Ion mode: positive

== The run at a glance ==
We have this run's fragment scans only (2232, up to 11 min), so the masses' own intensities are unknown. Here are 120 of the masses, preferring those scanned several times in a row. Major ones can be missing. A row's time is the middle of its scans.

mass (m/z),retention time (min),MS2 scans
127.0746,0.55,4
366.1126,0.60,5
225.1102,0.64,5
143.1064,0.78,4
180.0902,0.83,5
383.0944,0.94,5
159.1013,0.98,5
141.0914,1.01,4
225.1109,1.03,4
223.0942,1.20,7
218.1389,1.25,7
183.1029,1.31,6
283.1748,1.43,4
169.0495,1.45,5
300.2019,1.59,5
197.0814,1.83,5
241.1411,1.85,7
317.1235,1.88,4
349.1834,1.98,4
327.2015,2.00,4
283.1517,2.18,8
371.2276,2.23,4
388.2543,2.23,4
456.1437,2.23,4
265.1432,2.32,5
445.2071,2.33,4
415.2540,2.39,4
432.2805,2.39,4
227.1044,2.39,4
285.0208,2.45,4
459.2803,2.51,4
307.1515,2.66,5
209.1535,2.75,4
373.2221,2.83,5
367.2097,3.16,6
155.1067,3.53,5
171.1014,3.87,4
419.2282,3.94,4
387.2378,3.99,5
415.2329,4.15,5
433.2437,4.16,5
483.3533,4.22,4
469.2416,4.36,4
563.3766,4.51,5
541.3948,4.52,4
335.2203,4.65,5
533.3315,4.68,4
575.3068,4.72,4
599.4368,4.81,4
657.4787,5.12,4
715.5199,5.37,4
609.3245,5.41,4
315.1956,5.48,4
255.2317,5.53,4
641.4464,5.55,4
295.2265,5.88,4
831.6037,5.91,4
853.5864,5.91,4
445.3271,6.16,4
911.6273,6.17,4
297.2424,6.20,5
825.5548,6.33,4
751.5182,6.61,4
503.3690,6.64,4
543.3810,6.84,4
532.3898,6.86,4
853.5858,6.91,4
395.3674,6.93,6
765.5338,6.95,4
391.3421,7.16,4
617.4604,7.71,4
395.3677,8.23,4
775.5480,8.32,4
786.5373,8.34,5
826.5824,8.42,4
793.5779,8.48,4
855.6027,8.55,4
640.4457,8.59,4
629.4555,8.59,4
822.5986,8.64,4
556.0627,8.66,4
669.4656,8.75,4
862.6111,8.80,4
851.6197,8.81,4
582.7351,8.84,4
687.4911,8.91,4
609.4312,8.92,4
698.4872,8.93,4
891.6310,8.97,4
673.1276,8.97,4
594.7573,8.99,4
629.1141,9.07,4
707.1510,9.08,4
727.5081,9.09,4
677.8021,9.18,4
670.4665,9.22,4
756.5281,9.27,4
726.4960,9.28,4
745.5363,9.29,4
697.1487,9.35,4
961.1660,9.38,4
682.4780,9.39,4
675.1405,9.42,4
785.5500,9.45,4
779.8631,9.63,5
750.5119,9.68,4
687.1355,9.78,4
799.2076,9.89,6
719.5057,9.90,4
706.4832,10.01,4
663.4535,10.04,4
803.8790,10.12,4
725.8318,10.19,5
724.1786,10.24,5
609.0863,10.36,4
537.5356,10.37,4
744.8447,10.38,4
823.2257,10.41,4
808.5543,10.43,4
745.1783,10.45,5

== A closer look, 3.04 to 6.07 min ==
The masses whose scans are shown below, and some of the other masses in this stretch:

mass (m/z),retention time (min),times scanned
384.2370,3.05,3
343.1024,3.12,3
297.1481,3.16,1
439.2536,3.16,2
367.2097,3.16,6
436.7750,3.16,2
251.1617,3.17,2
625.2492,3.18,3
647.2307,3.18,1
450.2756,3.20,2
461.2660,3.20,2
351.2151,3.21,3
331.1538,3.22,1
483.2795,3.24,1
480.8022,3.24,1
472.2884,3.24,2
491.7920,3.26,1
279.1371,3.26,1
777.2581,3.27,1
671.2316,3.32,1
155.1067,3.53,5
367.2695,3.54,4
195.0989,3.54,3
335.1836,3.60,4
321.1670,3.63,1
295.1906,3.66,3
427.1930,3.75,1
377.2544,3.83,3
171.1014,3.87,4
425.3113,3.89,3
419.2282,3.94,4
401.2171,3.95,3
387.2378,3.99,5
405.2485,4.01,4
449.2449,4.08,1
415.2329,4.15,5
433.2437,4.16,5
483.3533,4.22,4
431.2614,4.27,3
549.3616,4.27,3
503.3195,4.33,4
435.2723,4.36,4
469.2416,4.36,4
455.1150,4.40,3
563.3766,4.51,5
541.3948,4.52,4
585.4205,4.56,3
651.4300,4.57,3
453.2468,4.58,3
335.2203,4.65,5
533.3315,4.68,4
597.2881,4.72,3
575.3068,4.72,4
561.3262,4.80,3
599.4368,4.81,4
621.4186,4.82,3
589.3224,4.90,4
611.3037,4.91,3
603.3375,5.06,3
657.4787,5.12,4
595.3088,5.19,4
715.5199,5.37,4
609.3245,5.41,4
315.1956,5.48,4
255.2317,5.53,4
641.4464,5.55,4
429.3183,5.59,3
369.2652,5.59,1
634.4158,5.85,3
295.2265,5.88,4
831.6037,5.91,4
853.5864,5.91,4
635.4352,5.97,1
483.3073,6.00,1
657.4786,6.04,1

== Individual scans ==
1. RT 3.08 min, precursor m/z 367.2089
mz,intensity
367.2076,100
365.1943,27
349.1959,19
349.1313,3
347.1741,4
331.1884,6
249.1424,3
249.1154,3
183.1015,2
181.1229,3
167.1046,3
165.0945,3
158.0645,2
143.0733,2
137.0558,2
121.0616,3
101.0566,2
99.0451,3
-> Best ion formula, uncertain: C18H32NaO6+. A better scan would help confirm this.

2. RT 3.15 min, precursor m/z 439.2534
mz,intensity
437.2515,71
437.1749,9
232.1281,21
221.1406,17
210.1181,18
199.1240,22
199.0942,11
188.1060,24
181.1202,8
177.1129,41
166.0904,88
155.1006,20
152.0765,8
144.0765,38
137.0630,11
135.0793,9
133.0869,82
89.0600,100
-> Low-mass fragments fit 144.0765 C5H10N3O2+, 89.0600 C4H9O2+. No formula scored well. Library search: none.

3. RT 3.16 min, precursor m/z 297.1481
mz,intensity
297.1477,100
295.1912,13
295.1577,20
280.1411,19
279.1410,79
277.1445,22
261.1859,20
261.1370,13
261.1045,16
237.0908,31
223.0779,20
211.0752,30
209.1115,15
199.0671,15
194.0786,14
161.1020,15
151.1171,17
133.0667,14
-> The ion is C19H21O3+. A better scan would help confirm this. Some main peaks are unassigned, so the spectrum may be mixed.

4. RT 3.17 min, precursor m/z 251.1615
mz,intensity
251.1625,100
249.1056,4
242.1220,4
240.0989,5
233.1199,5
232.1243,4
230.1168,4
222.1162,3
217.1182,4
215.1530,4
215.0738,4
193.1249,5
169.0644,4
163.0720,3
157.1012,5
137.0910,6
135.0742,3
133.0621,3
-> Best ion formula, uncertain: C13H24NaO3+. A better scan would help confirm this.

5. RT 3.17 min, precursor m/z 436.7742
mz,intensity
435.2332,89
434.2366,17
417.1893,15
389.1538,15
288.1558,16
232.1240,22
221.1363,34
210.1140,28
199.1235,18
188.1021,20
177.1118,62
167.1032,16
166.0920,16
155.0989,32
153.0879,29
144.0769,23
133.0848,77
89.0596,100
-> Low-mass fragments fit 144.0769 C5H10N3O2+, 89.0596 C4H9O2+. No formula scored well. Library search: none.

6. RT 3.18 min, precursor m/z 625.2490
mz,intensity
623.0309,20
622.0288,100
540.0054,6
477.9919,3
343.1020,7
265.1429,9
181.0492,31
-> Best ion formula, uncertain: C30H41O14+. Some main peaks are unassigned, so the spectrum may be mixed.

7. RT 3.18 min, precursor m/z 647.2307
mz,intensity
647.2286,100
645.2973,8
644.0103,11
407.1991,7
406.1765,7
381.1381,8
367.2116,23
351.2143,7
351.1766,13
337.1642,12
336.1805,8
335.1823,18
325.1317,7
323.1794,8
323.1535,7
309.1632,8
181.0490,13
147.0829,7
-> Best ion formula, uncertain: C30H40NaO14+.
Fragment ions:
181.0490: C9H9O4+
309.1632: C24H21+
323.1794: C25H23+
335.1823: C17H28NaO5+
337.1642: C18H25O6+
351.2143: C18H32NaO5+
367.2116: C20H31O6+
381.1381: C15H25O11+
647.2286: precursor

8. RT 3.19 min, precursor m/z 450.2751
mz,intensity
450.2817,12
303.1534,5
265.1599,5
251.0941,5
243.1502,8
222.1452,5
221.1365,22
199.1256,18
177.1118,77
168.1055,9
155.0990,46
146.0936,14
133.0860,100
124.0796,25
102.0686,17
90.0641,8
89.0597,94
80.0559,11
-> Low-mass fragments fit 133.0860 C6H13O3+, 89.0597 C4H9O2+. No formula scored well. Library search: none.

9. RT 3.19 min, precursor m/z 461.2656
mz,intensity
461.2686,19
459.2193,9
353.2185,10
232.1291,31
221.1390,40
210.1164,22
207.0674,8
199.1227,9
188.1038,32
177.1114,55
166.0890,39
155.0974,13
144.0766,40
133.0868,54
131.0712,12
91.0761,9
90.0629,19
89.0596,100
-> Low-mass fragments fit 144.0766 C5H10N3O2+, 89.0596 C4H9O2+. No formula scored well. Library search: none.

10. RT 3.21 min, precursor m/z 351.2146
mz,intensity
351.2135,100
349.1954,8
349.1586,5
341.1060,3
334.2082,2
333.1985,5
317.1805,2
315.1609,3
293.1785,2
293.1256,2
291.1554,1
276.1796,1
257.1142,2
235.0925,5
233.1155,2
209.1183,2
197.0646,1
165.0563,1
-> Best ion formula, uncertain: C18H32NaO5+. Another ion of the same compound would help confirm this.

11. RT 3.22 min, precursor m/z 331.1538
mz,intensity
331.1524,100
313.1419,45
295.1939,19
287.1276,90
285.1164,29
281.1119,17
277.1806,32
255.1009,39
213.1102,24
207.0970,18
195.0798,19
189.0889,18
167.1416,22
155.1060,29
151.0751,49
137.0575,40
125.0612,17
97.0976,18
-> The ion is C19H23O5+.

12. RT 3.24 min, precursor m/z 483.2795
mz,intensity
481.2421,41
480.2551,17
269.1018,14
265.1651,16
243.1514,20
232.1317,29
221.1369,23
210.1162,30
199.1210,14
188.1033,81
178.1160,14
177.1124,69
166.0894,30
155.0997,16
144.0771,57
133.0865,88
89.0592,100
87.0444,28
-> Low-mass fragments fit 144.0771 C5H10N3O2+, 89.0592 C4H9O2+, 87.0444 C4H7O2+. No formula scored well. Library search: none.

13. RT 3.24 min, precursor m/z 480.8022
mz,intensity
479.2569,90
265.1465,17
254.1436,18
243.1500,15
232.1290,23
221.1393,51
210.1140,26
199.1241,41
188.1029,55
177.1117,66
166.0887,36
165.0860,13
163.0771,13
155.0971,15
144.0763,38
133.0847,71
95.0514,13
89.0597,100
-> Low-mass fragments fit 144.0763 C5H10N3O2+, 89.0597 C4H9O2+. No formula scored well. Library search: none.

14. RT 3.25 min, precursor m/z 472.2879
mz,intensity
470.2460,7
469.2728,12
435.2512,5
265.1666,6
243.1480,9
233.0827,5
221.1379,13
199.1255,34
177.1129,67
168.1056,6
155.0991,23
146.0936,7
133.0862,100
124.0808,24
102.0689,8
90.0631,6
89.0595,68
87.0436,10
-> Low-mass fragments fit 133.0862 C6H13O3+, 89.0595 C4H9O2+, 87.0436 C4H7O2+. No formula scored well. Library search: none.

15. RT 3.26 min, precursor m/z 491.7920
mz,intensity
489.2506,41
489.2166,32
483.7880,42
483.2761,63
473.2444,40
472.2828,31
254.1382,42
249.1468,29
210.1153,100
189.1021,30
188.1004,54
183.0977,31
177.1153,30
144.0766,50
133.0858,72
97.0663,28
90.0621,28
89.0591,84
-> Low-mass fragments fit 144.0766 C5H10N3O2+, 133.0858 C6H13O3+. No formula scored well. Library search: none.

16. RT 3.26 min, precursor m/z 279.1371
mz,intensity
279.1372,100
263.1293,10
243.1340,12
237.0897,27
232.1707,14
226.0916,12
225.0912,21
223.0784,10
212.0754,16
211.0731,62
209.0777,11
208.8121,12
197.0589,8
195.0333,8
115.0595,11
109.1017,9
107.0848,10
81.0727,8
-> Best ion formula, uncertain: C19H19O2+. A better scan would help confirm this.

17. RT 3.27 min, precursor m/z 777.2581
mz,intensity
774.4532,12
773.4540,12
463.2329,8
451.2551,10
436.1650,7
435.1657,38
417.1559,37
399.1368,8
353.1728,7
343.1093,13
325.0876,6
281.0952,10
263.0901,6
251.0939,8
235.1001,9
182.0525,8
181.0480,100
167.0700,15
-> Best ion formula, uncertain: C37H45O18+. A better scan would help confirm this.

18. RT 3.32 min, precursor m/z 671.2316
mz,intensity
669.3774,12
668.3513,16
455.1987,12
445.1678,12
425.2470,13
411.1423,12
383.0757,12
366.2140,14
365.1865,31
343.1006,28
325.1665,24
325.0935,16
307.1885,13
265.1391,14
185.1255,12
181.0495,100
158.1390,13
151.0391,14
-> Best ion formula, uncertain: C34H39O14+. A better scan would help confirm this.

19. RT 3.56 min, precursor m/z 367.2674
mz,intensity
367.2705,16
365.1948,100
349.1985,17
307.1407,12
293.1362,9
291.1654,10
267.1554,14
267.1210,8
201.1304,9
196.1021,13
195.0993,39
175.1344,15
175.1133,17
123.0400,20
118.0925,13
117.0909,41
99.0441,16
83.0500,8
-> Low-mass fragments fit 117.0909 C6H13O2+, 99.0441 C5H7O2+. No formula scored well. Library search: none.

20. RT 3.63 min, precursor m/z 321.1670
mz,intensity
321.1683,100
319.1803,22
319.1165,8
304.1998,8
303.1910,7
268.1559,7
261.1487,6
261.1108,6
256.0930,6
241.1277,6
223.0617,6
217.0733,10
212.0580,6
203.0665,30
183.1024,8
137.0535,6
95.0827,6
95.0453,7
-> No formula scored well. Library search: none.

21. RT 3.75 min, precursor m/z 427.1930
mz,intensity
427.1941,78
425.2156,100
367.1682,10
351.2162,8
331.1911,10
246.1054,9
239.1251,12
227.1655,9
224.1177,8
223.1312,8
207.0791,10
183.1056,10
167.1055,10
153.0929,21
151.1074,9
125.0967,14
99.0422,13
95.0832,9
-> Best ion formula, uncertain: C19H32NaO9+. Another ion of the same compound would help confirm this.

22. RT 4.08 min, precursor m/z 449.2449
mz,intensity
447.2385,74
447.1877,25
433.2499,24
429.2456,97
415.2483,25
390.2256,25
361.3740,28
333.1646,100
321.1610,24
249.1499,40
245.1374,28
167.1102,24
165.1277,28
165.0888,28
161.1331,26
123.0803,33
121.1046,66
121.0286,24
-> Low-mass fragments fit 165.1277 C11H17O+, 123.0803 C8H11O+. No formula scored well. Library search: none.

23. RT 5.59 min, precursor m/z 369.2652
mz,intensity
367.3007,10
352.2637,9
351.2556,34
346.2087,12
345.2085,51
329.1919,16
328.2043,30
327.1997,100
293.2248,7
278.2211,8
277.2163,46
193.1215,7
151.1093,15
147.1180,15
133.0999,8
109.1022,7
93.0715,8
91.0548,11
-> Precursor loses H2O to 351.2556. No formula scored well. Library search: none.

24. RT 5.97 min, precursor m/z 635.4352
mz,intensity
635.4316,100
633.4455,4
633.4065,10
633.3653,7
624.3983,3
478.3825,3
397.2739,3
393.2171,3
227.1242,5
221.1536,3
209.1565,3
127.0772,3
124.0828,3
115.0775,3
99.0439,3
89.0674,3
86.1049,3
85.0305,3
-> Best ion formula, uncertain: C31H64NaO11+. Another ion of the same compound would help confirm this.

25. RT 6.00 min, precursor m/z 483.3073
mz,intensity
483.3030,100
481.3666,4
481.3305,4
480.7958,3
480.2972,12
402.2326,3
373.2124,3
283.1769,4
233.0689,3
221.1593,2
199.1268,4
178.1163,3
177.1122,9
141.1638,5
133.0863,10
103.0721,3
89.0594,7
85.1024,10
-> Low-mass fragments fit 141.1638 C10H21+, 133.0863 C6H13O3+, 89.0594 C4H9O2+. No formula scored well. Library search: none.

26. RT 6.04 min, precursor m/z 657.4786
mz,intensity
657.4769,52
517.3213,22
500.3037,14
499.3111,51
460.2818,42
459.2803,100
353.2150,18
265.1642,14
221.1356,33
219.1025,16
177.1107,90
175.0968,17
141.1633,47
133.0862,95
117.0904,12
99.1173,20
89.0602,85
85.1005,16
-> Likely formula C33H68O12 ([M+H]+, ion C33H69O12+). Class: Organooxygen compounds.
Fragment ions:
85.1005: C6H13+
89.0602: C4H9O2+
99.1173: C7H15+
117.0904: C6H13O2+
133.0862: C6H13O3+
141.1633: C10H21+
175.0968: C8H15O4+
219.1025: C13H15O3+
265.1642: C12H25O6+
459.2803: C20H43O11+
499.3111: C23H47O11+
517.3213: C23H49O12+
657.4769: precursor

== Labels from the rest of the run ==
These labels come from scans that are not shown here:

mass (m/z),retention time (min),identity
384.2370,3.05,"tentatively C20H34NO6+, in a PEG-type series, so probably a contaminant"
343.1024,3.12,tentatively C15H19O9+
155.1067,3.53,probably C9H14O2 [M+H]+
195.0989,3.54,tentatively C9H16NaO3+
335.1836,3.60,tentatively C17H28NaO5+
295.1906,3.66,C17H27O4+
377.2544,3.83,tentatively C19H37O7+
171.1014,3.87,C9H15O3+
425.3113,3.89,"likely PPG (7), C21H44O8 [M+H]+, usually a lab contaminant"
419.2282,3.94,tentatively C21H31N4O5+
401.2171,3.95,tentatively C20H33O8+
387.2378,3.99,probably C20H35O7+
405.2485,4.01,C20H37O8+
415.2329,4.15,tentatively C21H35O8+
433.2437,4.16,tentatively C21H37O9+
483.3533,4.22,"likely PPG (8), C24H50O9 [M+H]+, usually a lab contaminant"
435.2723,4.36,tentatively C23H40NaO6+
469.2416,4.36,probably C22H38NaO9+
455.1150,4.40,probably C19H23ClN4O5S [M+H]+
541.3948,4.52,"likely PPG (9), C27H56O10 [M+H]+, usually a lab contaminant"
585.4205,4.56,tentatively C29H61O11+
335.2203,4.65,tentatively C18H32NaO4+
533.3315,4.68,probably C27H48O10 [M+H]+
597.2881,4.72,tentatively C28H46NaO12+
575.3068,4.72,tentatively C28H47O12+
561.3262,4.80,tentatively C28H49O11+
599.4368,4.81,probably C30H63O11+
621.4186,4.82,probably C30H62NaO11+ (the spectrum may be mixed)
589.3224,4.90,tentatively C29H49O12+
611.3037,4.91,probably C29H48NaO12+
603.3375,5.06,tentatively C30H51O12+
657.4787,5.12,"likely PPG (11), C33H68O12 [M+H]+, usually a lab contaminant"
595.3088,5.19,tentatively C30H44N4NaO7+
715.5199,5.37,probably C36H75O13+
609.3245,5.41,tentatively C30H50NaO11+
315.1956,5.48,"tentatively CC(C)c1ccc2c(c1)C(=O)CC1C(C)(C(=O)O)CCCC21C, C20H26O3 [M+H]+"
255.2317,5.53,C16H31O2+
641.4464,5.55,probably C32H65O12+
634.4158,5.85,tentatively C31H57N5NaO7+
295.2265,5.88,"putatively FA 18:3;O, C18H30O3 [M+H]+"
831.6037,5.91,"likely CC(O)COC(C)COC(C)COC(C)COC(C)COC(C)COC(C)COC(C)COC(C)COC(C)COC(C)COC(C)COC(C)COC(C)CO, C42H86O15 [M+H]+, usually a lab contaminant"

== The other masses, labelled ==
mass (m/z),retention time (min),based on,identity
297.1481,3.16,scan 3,probably C19H21O3+ (the spectrum may be mixed)
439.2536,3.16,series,"probably an ethoxylated polymer, one of a series with steps of C2H4O"
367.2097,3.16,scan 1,tentatively C18H32NaO6+
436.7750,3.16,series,"probably an ethoxylated polymer, one of a series with steps of C2H4O"
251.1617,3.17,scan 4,tentatively C13H24NaO3+
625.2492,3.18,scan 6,tentatively C30H41O14+ (the spectrum may be mixed)
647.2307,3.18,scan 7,tentatively C30H40NaO14+
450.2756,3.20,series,"probably an ethoxylated polymer, one of a series with steps of C2H4O"
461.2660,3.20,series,"probably an ethoxylated polymer, one of a series with steps of C2H4O"
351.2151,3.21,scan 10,tentatively C18H32NaO5+
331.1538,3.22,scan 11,probably C19H23O5+
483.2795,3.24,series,"probably an ethoxylated polymer, one of a series with steps of C2H4O"
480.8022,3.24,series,"probably an ethoxylated polymer, one of a series with steps of C2H4O"
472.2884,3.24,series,"probably an ethoxylated polymer, one of a series with steps of C2H4O"
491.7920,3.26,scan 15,unknown
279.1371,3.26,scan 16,tentatively C19H19O2+
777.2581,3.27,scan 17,tentatively C37H45O18+
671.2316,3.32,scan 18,tentatively C34H39O14+
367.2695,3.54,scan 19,unknown
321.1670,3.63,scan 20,unknown
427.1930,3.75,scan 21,tentatively C19H32NaO9+
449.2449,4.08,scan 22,unknown
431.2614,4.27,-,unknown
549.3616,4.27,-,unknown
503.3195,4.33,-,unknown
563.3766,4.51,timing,"probably [M+Na]+ of the molecule that gives 541.3948 (likely PPG (9)), usually a lab contaminant"
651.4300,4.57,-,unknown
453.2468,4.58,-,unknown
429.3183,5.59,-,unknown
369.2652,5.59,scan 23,unknown
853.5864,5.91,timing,"probably [M+Na]+ of the molecule that gives 831.6037 (C42H86O15), usually a lab contaminant"
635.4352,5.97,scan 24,tentatively C31H64NaO11+
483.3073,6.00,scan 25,unknown
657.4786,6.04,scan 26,probably C33H68O12 [M+H]+

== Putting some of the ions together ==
- At 4.52 min, 2 masses probably come from one molecule, likely PPG (9) (C27H56O10), usually a lab contaminant: 541.3948 [M+H]+ and 563.3766 [M+Na]+.
- At 5.91 min, 2 masses probably come from one molecule, likely CC(O)COC(C)COC(C)COC(C)COC(C)COC(C)COC(C)COC(C)COC(C)COC(C)COC(C)COC(C)COC(C)COC(C)CO (C42H86O15), usually a lab contaminant: 831.6037 [M+H]+ and 853.5864 [M+Na]+.